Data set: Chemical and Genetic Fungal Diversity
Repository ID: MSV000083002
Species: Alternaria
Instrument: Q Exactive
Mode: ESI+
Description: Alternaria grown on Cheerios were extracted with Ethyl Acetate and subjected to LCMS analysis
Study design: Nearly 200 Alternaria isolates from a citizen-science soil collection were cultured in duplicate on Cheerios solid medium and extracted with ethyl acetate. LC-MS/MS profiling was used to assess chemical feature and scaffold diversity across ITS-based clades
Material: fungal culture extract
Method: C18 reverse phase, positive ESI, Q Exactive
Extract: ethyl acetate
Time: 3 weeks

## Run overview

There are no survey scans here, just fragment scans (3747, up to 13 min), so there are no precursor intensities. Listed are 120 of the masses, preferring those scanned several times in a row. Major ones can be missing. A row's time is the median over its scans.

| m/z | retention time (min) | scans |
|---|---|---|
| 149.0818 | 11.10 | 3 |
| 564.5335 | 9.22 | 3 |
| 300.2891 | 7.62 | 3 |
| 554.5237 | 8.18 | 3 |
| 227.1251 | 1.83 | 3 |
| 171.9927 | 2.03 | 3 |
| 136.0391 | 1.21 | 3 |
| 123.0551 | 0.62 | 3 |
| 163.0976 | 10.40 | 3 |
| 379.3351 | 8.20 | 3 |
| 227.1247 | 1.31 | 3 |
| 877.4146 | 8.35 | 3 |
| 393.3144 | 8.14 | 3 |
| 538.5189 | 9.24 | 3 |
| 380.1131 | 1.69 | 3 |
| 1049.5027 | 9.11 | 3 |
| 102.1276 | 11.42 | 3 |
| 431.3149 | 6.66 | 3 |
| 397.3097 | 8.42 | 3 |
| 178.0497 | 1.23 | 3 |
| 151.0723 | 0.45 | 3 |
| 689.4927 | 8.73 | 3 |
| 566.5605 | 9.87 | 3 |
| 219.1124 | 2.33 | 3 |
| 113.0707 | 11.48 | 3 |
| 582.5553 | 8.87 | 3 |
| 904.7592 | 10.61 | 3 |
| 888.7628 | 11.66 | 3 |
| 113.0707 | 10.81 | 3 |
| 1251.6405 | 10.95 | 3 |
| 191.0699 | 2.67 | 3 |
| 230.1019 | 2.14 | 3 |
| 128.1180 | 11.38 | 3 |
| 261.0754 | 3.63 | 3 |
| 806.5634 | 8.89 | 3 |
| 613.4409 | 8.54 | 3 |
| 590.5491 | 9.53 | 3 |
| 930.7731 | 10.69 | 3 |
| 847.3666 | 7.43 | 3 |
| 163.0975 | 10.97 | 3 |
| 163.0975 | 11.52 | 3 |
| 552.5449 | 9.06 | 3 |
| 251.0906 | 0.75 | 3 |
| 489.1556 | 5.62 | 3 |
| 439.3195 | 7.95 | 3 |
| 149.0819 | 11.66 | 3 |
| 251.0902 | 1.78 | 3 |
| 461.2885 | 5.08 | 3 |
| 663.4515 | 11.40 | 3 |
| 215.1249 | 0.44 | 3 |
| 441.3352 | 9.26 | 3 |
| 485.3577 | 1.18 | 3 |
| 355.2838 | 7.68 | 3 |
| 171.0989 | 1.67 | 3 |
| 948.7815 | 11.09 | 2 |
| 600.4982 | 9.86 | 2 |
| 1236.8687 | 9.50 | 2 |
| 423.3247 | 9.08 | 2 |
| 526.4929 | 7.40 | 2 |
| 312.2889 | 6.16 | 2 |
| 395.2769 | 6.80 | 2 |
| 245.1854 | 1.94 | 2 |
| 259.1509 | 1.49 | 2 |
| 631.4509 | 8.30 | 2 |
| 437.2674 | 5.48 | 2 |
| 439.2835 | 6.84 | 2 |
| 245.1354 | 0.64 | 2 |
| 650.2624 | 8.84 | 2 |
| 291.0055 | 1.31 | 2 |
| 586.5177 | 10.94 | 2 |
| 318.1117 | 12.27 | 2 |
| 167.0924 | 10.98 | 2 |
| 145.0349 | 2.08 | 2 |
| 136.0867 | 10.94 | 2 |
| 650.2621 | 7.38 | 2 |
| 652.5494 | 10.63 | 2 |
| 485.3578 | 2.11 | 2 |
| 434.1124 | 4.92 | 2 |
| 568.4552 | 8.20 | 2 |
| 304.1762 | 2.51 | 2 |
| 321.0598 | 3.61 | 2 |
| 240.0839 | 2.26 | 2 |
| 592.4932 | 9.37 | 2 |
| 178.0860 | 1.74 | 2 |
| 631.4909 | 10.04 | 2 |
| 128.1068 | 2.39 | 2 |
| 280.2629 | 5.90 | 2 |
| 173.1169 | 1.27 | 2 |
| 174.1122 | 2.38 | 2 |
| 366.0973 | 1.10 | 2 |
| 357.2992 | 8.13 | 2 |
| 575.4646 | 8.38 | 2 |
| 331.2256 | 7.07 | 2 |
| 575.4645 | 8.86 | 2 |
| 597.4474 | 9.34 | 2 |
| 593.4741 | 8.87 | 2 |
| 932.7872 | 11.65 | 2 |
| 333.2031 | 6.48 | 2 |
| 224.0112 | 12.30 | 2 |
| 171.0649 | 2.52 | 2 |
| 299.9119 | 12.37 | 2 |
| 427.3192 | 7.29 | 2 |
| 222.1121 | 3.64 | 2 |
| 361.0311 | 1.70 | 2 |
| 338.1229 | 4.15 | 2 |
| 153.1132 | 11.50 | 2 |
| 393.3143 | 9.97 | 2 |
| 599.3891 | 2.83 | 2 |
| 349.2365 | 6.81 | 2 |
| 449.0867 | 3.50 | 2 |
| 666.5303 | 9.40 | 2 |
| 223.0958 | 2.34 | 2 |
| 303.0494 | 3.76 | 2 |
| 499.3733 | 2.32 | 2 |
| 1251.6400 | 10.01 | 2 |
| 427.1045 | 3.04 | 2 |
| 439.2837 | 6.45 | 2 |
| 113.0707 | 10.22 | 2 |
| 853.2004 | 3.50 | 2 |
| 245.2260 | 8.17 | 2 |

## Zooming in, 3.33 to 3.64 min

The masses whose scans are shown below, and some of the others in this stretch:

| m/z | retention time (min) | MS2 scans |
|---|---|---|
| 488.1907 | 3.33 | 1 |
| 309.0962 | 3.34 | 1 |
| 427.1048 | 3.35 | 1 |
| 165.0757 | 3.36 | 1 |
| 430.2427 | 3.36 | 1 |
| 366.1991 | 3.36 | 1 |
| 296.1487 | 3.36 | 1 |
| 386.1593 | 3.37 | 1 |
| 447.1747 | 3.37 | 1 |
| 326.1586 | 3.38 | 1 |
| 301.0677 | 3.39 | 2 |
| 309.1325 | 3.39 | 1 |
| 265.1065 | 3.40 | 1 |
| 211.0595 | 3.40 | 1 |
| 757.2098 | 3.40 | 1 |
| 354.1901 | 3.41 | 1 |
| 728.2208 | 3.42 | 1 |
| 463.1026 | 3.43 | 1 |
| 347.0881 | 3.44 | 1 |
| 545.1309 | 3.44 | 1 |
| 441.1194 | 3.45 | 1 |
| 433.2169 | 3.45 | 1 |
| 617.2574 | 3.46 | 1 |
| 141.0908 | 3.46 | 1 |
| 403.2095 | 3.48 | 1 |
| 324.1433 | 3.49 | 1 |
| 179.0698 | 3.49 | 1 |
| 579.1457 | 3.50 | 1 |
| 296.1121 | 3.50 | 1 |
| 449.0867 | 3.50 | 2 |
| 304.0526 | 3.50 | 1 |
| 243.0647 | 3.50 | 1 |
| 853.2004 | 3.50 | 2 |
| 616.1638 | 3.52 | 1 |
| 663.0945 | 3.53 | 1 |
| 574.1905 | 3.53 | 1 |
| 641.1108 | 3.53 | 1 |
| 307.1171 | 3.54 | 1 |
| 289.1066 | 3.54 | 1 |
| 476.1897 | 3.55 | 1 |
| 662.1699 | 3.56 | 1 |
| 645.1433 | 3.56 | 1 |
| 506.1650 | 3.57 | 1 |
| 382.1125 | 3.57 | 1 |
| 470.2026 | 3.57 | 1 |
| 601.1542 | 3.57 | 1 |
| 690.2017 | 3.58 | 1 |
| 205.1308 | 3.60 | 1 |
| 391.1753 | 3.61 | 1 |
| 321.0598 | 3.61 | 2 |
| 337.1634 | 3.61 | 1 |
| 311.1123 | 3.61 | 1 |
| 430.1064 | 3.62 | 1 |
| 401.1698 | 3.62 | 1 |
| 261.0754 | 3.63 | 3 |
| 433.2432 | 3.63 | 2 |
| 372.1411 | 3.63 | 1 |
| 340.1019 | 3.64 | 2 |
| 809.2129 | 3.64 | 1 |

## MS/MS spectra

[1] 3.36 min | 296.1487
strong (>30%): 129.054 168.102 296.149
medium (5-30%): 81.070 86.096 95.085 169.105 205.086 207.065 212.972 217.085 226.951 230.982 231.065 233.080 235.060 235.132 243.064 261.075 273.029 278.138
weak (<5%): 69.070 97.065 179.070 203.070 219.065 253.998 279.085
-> Best ion formula, uncertain: C15H22NO5+. (p = 0.63).
Annotated peaks: m/z 69.070 C5H9+ | m/z 81.070 C6H9+ | m/z 86.096 C5H12N+ | m/z 95.085 C7H11+ | m/z 97.065 C6H9O+ | m/z 129.054 C6H9O3+ | m/z 168.102 C9H14NO2+ | m/z 179.070 C10H11O3+ | m/z 203.070 C12H11O3+ | m/z 205.086 C12H13O3+ | m/z 207.065 C11H11O4+ | m/z 217.085 C13H13O3+ | m/z 219.065 C12H11O4+ | m/z 233.080 C13H13O4+ | m/z 235.132 C14H19O3+ | m/z 278.138 C15H20NO4+ | m/z 296.149 C15H22NO5+ (precursor)

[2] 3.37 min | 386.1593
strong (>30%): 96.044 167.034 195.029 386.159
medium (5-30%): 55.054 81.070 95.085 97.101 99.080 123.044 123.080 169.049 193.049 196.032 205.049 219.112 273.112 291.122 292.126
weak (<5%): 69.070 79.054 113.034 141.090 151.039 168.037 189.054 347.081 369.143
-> Ion C21H24NO6+, likely [M+H]+ of C21H23NO6; structure open. (p = 0.85).
Annotated peaks: m/z 55.054 C4H7+ | m/z 69.070 C5H9+ | m/z 79.054 C6H7+ | m/z 81.070 C6H9+ | m/z 95.085 C7H11+ | m/z 96.044 C5H6NO+ | m/z 97.101 C7H13+ | m/z 99.080 C6H11O+ | m/z 123.044 C7H7O2+ | m/z 123.080 C8H11O+ | m/z 151.039 C8H7O3+ | m/z 167.034 C8H7O4+ | m/z 169.049 C8H9O4+ | m/z 189.054 C11H9O3+ | m/z 193.049 C10H9O4+ | m/z 195.029 C9H7O5+ | m/z 205.049 C11H9O4+ | m/z 273.112 C16H17O4+ | m/z 291.122 C16H19O5+ | m/z 386.159 C21H24NO6+ (precursor)

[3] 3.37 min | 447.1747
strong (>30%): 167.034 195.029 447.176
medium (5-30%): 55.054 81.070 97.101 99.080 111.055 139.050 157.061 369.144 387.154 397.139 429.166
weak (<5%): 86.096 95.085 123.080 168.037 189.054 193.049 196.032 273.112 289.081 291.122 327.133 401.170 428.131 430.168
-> Ion C22H27N2O8+, likely [M+H]+ of C22H26N2O8; structure open. (p = 0.95).
Annotated peaks: m/z 55.054 C4H7+ | m/z 81.070 C6H9+ | m/z 95.085 C7H11+ | m/z 97.101 C7H13+ | m/z 99.080 C6H11O+ | m/z 111.055 C5H7N2O+ | m/z 123.080 C8H11O+ | m/z 139.050 C6H7N2O2+ | m/z 157.061 C6H9N2O3+ | m/z 167.034 C8H7O4+ | m/z 195.029 C9H7O5+ | m/z 291.122 C16H19O5+ | m/z 369.144 C20H21N2O5+ | m/z 387.154 C20H23N2O6+ | m/z 397.139 C21H21N2O6+ | m/z 429.166 C22H25N2O7+ | m/z 447.176 C22H27N2O8+ (precursor)

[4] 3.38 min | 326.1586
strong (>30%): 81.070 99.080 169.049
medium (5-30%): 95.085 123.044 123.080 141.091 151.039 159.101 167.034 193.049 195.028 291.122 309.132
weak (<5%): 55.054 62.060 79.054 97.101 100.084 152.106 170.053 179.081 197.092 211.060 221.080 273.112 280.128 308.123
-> Tentatively 11-Hydroxycurvularin, CC1CCCC(O)CC(=O)c2c(O)cc(O)cc2CC(=O)O1 (C16H20O6, [M+NH4]+). (p = 0.52).
Possible structures for C16H20O6 [M+NH4]+ (probability): 11-Hydroxycurvularin, CC1CCCC(O)CC(=O)c2c(O)cc(O)cc2CC(=O)O1: 0.52 | Sumalactone A, CC(O)CC1CCCC(=O)c2c(O)cc(O)cc2CC(=O)O1: 0.04 | Curvulone C, CC1CCCC(CC(=O)c2c(O)cc(O)cc2CC(=O)O)O1: 0.03 | none of these: 0.41
Annotated peaks: m/z 81.070 C6H9+ | m/z 95.085 C7H11+ | m/z 99.080 C6H11O+ | m/z 123.044 C7H7O2+ | m/z 123.080 C8H11O+ | m/z 141.091 C8H13O2+ | m/z 151.039 C8H7O3+ | m/z 159.101 C8H15O3+ | m/z 167.034 C8H7O4+ | m/z 169.049 C8H9O4+ | m/z 193.049 C10H9O4+ | m/z 195.028 C9H7O5+ | m/z 291.122 C16H19O5+ | m/z 309.132 C16H21O6+

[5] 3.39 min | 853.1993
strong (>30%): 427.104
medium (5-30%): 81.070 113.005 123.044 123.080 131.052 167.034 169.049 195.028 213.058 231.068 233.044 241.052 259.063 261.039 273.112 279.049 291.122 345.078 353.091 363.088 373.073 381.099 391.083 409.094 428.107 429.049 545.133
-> Best ion formula, uncertain: C38H45O18S2+. (p = 0.60).
Annotated peaks: m/z 81.070 C6H9+ | m/z 113.005 C5H5OS+ | m/z 123.044 C7H7O2+ | m/z 123.080 C8H11O+ | m/z 131.052 C6H11OS+ | m/z 167.034 C8H7O4+ | m/z 169.049 C8H9O4+ | m/z 213.058 C10H13O3S+ | m/z 231.068 C10H15O4S+ | m/z 233.044 C12H9O5+ | m/z 241.052 C11H13O4S+ | m/z 259.063 C11H15O5S+ | m/z 273.112 C16H17O4+ | m/z 279.049 C13H11O7+ | m/z 345.078 C18H17O5S+ | m/z 353.091 C9H21O14+ | m/z 363.088 C18H19O6S+ | m/z 373.073 C19H17O6S+ | m/z 381.099 C18H21O7S+ | m/z 391.083 C19H19O7S+ | m/z 409.094 C19H21O8S+ | m/z 427.104 C19H23O9S+ | m/z 429.049 C13H17O16+

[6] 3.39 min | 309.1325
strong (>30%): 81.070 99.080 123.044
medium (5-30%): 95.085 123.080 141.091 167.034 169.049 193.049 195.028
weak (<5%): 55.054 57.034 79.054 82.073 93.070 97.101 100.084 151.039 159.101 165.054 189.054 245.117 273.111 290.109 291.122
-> Composition C16H21O6+; not identified further. (p = 1.00).
Annotated peaks: m/z 81.070 C6H9+ | m/z 95.085 C7H11+ | m/z 99.080 C6H11O+ | m/z 123.044 C7H7O2+ | m/z 123.080 C8H11O+ | m/z 141.091 C8H13O2+ | m/z 151.039 C8H7O3+ | m/z 167.034 C8H7O4+ | m/z 169.049 C8H9O4+ | m/z 193.049 C10H9O4+ | m/z 195.028 C9H7O5+

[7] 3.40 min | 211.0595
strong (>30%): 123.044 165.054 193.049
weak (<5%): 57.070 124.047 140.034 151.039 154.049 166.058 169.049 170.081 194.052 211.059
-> Ion C10H11O5+, likely [M+H]+ of C10H10O5; structure open. (p = 0.99).
Annotated peaks: m/z 123.044 C7H7O2+ | m/z 165.054 C9H9O3+ | m/z 193.049 C10H9O4+ | m/z 211.059 C10H11O5+ (precursor)

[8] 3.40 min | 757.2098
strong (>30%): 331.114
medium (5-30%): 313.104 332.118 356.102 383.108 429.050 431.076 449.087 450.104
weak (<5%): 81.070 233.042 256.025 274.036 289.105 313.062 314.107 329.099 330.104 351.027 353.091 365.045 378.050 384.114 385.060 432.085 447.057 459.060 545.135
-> Formula candidates: C32H41N2O17S+, score 0.61. Assuming C32H41N2O17S+: peaks explained: 450.104 C20H20NO11+, 429.050 C13H17O16+, 331.114 C22H19OS+, 313.104 C22H17S+. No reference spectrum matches.

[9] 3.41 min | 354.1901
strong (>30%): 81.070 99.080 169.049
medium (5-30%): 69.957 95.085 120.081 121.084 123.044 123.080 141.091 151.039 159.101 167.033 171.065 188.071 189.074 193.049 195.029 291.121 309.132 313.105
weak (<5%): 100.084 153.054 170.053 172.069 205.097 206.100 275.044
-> Ion C18H28NO6+, likely [M+NH4]+ of C18H24O6; structure open. (p = 0.97).
Possible structures for C18H24O6 [M+NH4]+ (probability): CCOC(=O)Cc1cc(O)cc(O)c1C(=O)CC1CCCC(C)O1 (in silico): 0.11 | CCOC1CCCC(C)OC(=O)Cc2cc(O)cc(O)c2C(=O)C1 (in silico): 0.03 | none of these: 0.86
Annotated peaks: m/z 81.070 C6H9+ | m/z 95.085 C7H11+ | m/z 99.080 C6H11O+ | m/z 123.044 C7H7O2+ | m/z 123.080 C8H11O+ | m/z 141.091 C8H13O2+ | m/z 151.039 C8H7O3+ | m/z 159.101 C8H15O3+ | m/z 167.033 C8H7O4+ | m/z 169.049 C8H9O4+ | m/z 171.065 C8H11O4+ | m/z 188.071 C11H10NO2+ | m/z 193.049 C10H9O4+ | m/z 195.029 C9H7O5+ | m/z 291.121 C16H19O5+ | m/z 309.132 C16H21O6+

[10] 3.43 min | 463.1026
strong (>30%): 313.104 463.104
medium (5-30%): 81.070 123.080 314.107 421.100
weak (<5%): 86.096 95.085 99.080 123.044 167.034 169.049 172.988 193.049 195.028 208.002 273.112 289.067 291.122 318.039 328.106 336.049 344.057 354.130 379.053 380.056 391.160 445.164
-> Ion C20H24NaO9S+, likely [M+Na]+ of C20H24O9S; structure open. (p = 0.97). Class: Macrolides and analogues.
Annotated peaks: m/z 81.070 C6H9+ | m/z 95.085 C7H11+ | m/z 123.080 C8H11O+ | m/z 291.122 C16H19O5+ | m/z 313.104 C16H18NaO5+ | m/z 463.104 C20H24NaO9S+ (precursor)

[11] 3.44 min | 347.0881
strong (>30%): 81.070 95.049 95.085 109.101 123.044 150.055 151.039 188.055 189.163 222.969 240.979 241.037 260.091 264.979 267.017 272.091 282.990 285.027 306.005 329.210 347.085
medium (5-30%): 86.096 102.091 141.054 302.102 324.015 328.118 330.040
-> Elutes with scan 4, and the two masses fit one molecule, C16H20O6, as [M+NH4]+ there and [M+K]+ here. Without that clue: Small ions: 141.054 C7H9O3+, 123.044 C7H7O2+, 109.101 C8H13+, 102.091 C5H12NO+, 95.085 C7H11+, 95.049 C6H7O+, 86.096 C5H12N+, 81.070 C6H9+. Often a marker: 86.096 (leucine or isoleucine immonium); isomers are possible. Formula: undetermined. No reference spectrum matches.

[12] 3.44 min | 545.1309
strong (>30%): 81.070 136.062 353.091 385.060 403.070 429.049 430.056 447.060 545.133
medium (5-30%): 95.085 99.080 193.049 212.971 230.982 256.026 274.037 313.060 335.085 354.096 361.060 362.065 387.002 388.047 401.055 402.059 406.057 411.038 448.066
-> Small ions: 136.062 C5H6N5+, 99.080 C6H11O+, 95.085 C7H11+, 81.070 C6H9+. Often a marker: 136.062 (protonated adenine); isomers are possible. Formula: undetermined. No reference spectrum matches.

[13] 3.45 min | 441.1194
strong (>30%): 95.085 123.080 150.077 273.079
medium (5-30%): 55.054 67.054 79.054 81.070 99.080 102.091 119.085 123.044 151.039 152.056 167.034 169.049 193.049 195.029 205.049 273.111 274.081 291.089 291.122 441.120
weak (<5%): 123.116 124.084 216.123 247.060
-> Appears at about the same time as scan 10, and the two masses fit one molecule, C20H24O9S, as [M+Na]+ there and [M+H]+ here. So this ion is probably C20H25O9S+.
Annotated peaks: m/z 55.054 C4H7+ | m/z 67.054 C5H7+ | m/z 79.054 C6H7+ | m/z 81.070 C6H9+ | m/z 95.085 C7H11+ | m/z 99.080 C6H11O+ | m/z 119.085 C9H11+ | m/z 123.044 C7H7O2+ | m/z 123.080 C8H11O+ | m/z 123.116 C9H15+ | m/z 151.039 C8H7O3+ | m/z 167.034 C8H7O4+ | m/z 169.049 C8H9O4+ | m/z 193.049 C10H9O4+ | m/z 195.029 C9H7O5+ | m/z 205.049 C11H9O4+ | m/z 247.060 C13H11O5+ | m/z 273.079 C12H17O5S+ | m/z 273.111 C16H17O4+ | m/z 291.089 C12H19O6S+ | m/z 291.122 C16H19O5+ | m/z 441.120 C20H25O9S+ (precursor)

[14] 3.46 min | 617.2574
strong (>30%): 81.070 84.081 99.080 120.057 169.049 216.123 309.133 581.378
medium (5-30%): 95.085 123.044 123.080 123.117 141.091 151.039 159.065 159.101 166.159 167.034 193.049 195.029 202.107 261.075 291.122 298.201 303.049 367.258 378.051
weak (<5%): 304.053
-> Appears at about the same time as scan 4, and the two masses fit one molecule, C16H20O6, as [M+NH4]+ there and [2M+H]+ here. Without that clue: Small ions: 169.049 C8H9O4+, 166.159 C11H20N+, 159.101 C8H15O3+, 159.065 C7H11O4+, 141.091 C8H13O2+, 123.117 C9H15+, 123.080 C8H11O+, 123.044 C7H7O2+, 99.080 C6H11O+, 95.085 C7H11+, 84.081 C5H10N+, 81.070 C6H9+. Often a marker: 84.081 (lysine or pipecolate immonium); isomers are possible. Formula: undetermined. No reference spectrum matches.

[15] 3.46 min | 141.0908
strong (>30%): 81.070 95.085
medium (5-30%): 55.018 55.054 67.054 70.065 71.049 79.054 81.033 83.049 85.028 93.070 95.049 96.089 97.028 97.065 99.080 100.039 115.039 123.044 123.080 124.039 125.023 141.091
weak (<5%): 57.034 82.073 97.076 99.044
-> Composition C8H13O2+; not identified further. (p = 1.00).
Annotated peaks: m/z 55.018 C3H3O+ | m/z 55.054 C4H7+ | m/z 57.034 C3H5O+ | m/z 67.054 C5H7+ | m/z 71.049 C4H7O+ | m/z 79.054 C6H7+ | m/z 81.033 C5H5O+ | m/z 81.070 C6H9+ | m/z 83.049 C5H7O+ | m/z 85.028 C4H5O2+ | m/z 93.070 C7H9+ | m/z 95.049 C6H7O+ | m/z 95.085 C7H11+ | m/z 97.028 C5H5O2+ | m/z 97.065 C6H9O+ | m/z 99.044 C5H7O2+ | m/z 99.080 C6H11O+ | m/z 123.080 C8H11O+ | m/z 141.091 C8H13O2+ (precursor)

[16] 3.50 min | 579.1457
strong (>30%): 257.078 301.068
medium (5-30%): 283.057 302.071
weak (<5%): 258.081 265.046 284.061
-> Composition C28H28NaO12+; not identified further. (p = 0.97).
Annotated peaks: m/z 257.078 C13H14NaO4+ | m/z 283.057 C14H12NaO5+ | m/z 301.068 C14H14NaO6+

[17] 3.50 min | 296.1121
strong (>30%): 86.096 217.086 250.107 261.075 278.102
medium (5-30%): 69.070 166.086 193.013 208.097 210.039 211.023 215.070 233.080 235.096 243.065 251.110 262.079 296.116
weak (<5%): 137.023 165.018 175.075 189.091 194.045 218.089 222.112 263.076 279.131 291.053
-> Composition C14H18NO6+; not identified further. (p = 1.00).
Annotated peaks: m/z 69.070 C5H9+ | m/z 137.023 C7H5O3+ | m/z 165.018 C8H5O4+ | m/z 166.086 C9H12NO2+ | m/z 189.091 C12H13O2+ | m/z 193.013 C9H5O5+ | m/z 208.097 C11H14NO3+ | m/z 210.039 C9H8NO5+ | m/z 211.023 C9H7O6+ | m/z 215.070 C13H11O3+ | m/z 217.086 C13H13O3+ | m/z 233.080 C13H13O4+ | m/z 235.096 C13H15O4+ | m/z 243.065 C14H11O4+ | m/z 250.107 C13H16NO4+ | m/z 261.075 C14H13O5+ | m/z 278.102 C14H16NO5+ | m/z 296.116 C14H18NO6+ (precursor)

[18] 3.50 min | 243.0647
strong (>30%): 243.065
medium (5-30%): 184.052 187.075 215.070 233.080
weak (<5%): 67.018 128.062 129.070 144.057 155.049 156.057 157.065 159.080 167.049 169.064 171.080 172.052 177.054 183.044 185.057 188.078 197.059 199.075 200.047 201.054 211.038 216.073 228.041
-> Ion C14H11O4+, likely [M+H]+ of C14H10O4; structure open. (p = 0.90).
Annotated peaks: m/z 155.049 C11H7O+ | m/z 157.065 C11H9O+ | m/z 159.080 C11H11O+ | m/z 167.049 C12H7O+ | m/z 169.064 C12H9O+ | m/z 171.080 C12H11O+ | m/z 177.054 C10H9O3+ | m/z 183.044 C12H7O2+ | m/z 184.052 C12H8O2+• | m/z 187.075 C12H11O2+ | m/z 197.059 C13H9O2+ | m/z 199.075 C13H11O2+ | m/z 200.047 C12H8O3+• | m/z 201.054 C12H9O3+ | m/z 211.038 C13H7O3+ | m/z 215.070 C13H11O3+ | m/z 243.065 C14H11O4+ (precursor)

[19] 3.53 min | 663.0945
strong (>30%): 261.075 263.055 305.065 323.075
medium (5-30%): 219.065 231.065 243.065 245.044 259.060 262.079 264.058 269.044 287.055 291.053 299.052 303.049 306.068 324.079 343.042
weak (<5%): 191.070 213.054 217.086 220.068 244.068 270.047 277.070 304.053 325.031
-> Composition C30H24NaO16+; not identified further. A better scan would help confirm this. (p = 0.93).
Annotated peaks: m/z 219.065 C12H11O4+ | m/z 231.065 C13H11O4+ | m/z 243.065 C14H11O4+ | m/z 245.044 C13H9O5+ | m/z 259.060 C14H11O5+ | m/z 261.075 C14H13O5+ | m/z 263.055 C13H11O6+ | m/z 269.044 C15H9O5+ | m/z 277.070 C14H13O6+ | m/z 287.055 C15H11O6+ | m/z 299.052 C14H12NaO6+ | m/z 303.049 C15H11O7+ | m/z 305.065 C15H13O7+ | m/z 323.075 C15H15O8+ | m/z 325.031 C15H10NaO7+ | m/z 343.042 C15H12NaO8+

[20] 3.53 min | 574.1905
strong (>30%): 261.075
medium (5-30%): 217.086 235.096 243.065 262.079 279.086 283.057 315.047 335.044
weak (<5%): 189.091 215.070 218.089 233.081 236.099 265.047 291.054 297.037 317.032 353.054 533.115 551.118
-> Composition C28H32NO12+; not identified further. This ion alone may not settle the call. (p = 0.95).
Annotated peaks: m/z 217.086 C13H13O3+ | m/z 235.096 C13H15O4+ | m/z 243.065 C14H11O4+ | m/z 261.075 C14H13O5+ | m/z 279.086 C14H15O6+

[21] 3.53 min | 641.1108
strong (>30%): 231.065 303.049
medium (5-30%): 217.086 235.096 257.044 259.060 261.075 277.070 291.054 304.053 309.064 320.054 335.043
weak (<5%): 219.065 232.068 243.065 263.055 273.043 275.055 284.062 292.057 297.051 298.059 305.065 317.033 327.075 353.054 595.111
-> Best ion formula, uncertain: C30H25O16+. (p = 0.85).
Annotated peaks: m/z 217.086 C13H13O3+ | m/z 219.065 C12H11O4+ | m/z 231.065 C13H11O4+ | m/z 235.096 C13H15O4+ | m/z 243.065 C14H11O4+ | m/z 257.044 C14H9O5+ | m/z 259.060 C14H11O5+ | m/z 261.075 C14H13O5+ | m/z 277.070 C14H13O6+ | m/z 303.049 C15H11O7+ | m/z 305.065 C15H13O7+

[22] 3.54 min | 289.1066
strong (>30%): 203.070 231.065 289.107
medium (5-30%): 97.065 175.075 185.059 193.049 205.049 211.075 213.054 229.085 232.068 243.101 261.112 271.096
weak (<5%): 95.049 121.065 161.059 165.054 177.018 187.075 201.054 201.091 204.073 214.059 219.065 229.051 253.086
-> Composition C16H17O5+; not identified further. (p = 1.00).
Annotated peaks: m/z 95.049 C6H7O+ | m/z 97.065 C6H9O+ | m/z 161.059 C10H9O2+ | m/z 175.075 C11H11O2+ | m/z 185.059 C12H9O2+ | m/z 193.049 C10H9O4+ | m/z 203.070 C12H11O3+ | m/z 205.049 C11H9O4+ | m/z 211.075 C14H11O2+ | m/z 213.054 C13H9O3+ | m/z 219.065 C12H11O4+ | m/z 229.085 C14H13O3+ | m/z 231.065 C13H11O4+ | m/z 243.101 C15H15O3+ | m/z 261.112 C15H17O4+ | m/z 271.096 C16H15O4+ | m/z 289.107 C16H17O5+ (precursor)

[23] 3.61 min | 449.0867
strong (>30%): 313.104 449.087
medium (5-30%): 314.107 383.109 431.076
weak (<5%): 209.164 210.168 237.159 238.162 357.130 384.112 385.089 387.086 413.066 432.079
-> Tentatively Cyclosulfoxicurvularin, CC1CCCC2C(C(=O)c3c(O)cc(O)cc3CC(=O)O1)C(O)(C(=O)O)C[S+]2[O-] (C19H22O9S, [M+Na]+). (p = 0.67).
Possible structures for C19H22O9S [M+Na]+ (probability): Cyclosulfoxicurvularin, CC1CCCC2C(C(=O)c3c(O)cc(O)cc3CC(=O)O1)C(O)(C(=O)O)C[S+]2[O-]: 0.67 | CC1CCCC(S(=O)CC(=O)C(=O)O)CC(=O)c2c(O)cc(O)cc2CC(=O)O1 (in silico): 0.03 | none of these: 0.30
Annotated peaks: m/z 313.104 C16H18NaO5+ | m/z 383.109 C19H20NaO7+ | m/z 431.076 C19H20NaO8S+ | m/z 449.087 C19H22NaO9S+ (precursor)

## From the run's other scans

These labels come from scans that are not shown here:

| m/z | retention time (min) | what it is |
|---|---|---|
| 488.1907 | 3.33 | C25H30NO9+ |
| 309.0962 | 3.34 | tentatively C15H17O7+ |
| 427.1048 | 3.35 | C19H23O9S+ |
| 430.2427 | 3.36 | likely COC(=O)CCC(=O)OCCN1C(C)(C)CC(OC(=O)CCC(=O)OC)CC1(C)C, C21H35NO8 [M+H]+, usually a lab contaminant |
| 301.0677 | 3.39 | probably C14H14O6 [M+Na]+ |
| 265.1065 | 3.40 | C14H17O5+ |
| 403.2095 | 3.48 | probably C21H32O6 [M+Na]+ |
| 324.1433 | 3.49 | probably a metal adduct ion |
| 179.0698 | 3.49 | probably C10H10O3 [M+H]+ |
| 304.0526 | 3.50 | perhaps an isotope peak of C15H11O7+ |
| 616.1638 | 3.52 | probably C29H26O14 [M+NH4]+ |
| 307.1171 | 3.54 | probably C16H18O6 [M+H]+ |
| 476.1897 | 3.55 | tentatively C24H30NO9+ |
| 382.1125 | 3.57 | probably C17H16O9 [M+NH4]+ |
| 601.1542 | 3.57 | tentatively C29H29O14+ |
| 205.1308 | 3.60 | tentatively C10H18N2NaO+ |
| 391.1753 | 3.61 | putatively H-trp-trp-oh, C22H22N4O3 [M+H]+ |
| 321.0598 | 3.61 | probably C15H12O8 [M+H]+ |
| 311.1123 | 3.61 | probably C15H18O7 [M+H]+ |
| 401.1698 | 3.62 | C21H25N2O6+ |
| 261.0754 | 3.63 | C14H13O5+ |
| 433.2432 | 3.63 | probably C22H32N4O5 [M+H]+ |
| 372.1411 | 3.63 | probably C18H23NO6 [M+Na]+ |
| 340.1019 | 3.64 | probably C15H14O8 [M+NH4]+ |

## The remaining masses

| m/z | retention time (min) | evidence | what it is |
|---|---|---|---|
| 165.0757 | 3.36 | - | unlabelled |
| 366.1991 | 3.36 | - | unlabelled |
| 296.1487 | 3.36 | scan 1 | tentatively C15H22NO5+ |
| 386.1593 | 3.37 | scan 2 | probably C21H23NO6 [M+H]+ |
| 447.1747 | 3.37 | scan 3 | probably C22H26N2O8 [M+H]+ |
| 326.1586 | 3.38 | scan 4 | tentatively 11-Hydroxycurvularin, C16H20O6 [M+NH4]+ |
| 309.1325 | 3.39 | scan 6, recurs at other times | C16H21O6+ (perhaps background, or a peak's tail) |
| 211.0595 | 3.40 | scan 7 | probably C10H10O5 [M+H]+ |
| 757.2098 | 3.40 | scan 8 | unlabelled |
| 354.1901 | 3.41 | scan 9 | probably C18H24O6 [M+NH4]+ |
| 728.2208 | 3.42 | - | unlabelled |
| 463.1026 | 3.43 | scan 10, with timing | probably [M+Na]+ of the molecule that gives 441.1194 (C20H24O9S) |
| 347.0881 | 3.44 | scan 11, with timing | probably [M+K]+ of the molecule that gives 326.1586 (tentatively 11-Hydroxycurvularin) |
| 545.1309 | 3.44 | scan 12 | unlabelled |
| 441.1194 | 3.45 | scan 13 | probably C20H24O9S [M+H]+ |
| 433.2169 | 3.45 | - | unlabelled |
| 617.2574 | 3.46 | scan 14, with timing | probably [2M+H]+ of the molecule that gives 326.1586 (tentatively 11-Hydroxycurvularin) |
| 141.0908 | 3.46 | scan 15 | C8H13O2+ |
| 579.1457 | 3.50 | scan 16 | C28H28NaO12+ |
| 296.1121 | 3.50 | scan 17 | C14H18NO6+ |
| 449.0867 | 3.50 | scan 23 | tentatively Cyclosulfoxicurvularin, C19H22O9S [M+Na]+ |
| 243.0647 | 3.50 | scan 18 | probably C14H10O4 [M+H]+ |
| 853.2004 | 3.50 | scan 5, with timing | probably [2M+H]+ of the molecule that gives 449.0867 (tentatively Cyclosulfoxicurvularin) |
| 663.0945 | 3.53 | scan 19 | probably C30H24NaO16+ |
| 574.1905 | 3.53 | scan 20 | probably C28H32NO12+ |
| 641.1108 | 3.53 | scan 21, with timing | probably [2M+H]+ of the molecule that gives 321.0598 (C15H12O8) |
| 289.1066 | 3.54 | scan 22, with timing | probably [M+H-H2O]+ of the molecule that gives 307.1171 (C16H18O6) |
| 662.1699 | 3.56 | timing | probably [2M+NH4]+ of the molecule that gives 340.1019 (C15H14O8) |
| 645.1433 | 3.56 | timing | probably [2M+H]+ of the molecule that gives 340.1019 (C15H14O8) |
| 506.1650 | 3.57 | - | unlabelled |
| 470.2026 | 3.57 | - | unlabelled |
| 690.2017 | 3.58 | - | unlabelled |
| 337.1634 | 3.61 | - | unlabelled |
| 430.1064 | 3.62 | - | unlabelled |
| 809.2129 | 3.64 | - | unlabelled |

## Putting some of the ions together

- At 3.38 min, 3 masses probably come from one molecule, tentatively 11-Hydroxycurvularin (C16H20O6): 326.1586 [M+NH4]+, 347.0881 [M+K]+ and 617.2574 [2M+H]+.
- At 3.45 min, 2 masses probably come from one molecule, C20H24O9S: 441.1194 [M+H]+ and 463.1026 [M+Na]+.
- At 3.50 min, 2 masses probably come from one molecule, tentatively Cyclosulfoxicurvularin (C19H22O9S): 449.0867 [M+Na]+ and 853.2004 [2M+H]+.
- At 3.54 min, 2 masses probably come from one molecule, C16H18O6: 307.1171 [M+H]+ and 289.1066 [M+H-H2O]+.
- At 3.61 min, 2 masses probably come from one molecule, C15H12O8: 321.0598 [M+H]+ and 641.1108 [2M+H]+.
- At 3.64 min, 3 masses probably come from one molecule, C15H14O8: 340.1019 [M+NH4]+, 645.1433 [2M+H]+ and 662.1699 [2M+NH4]+.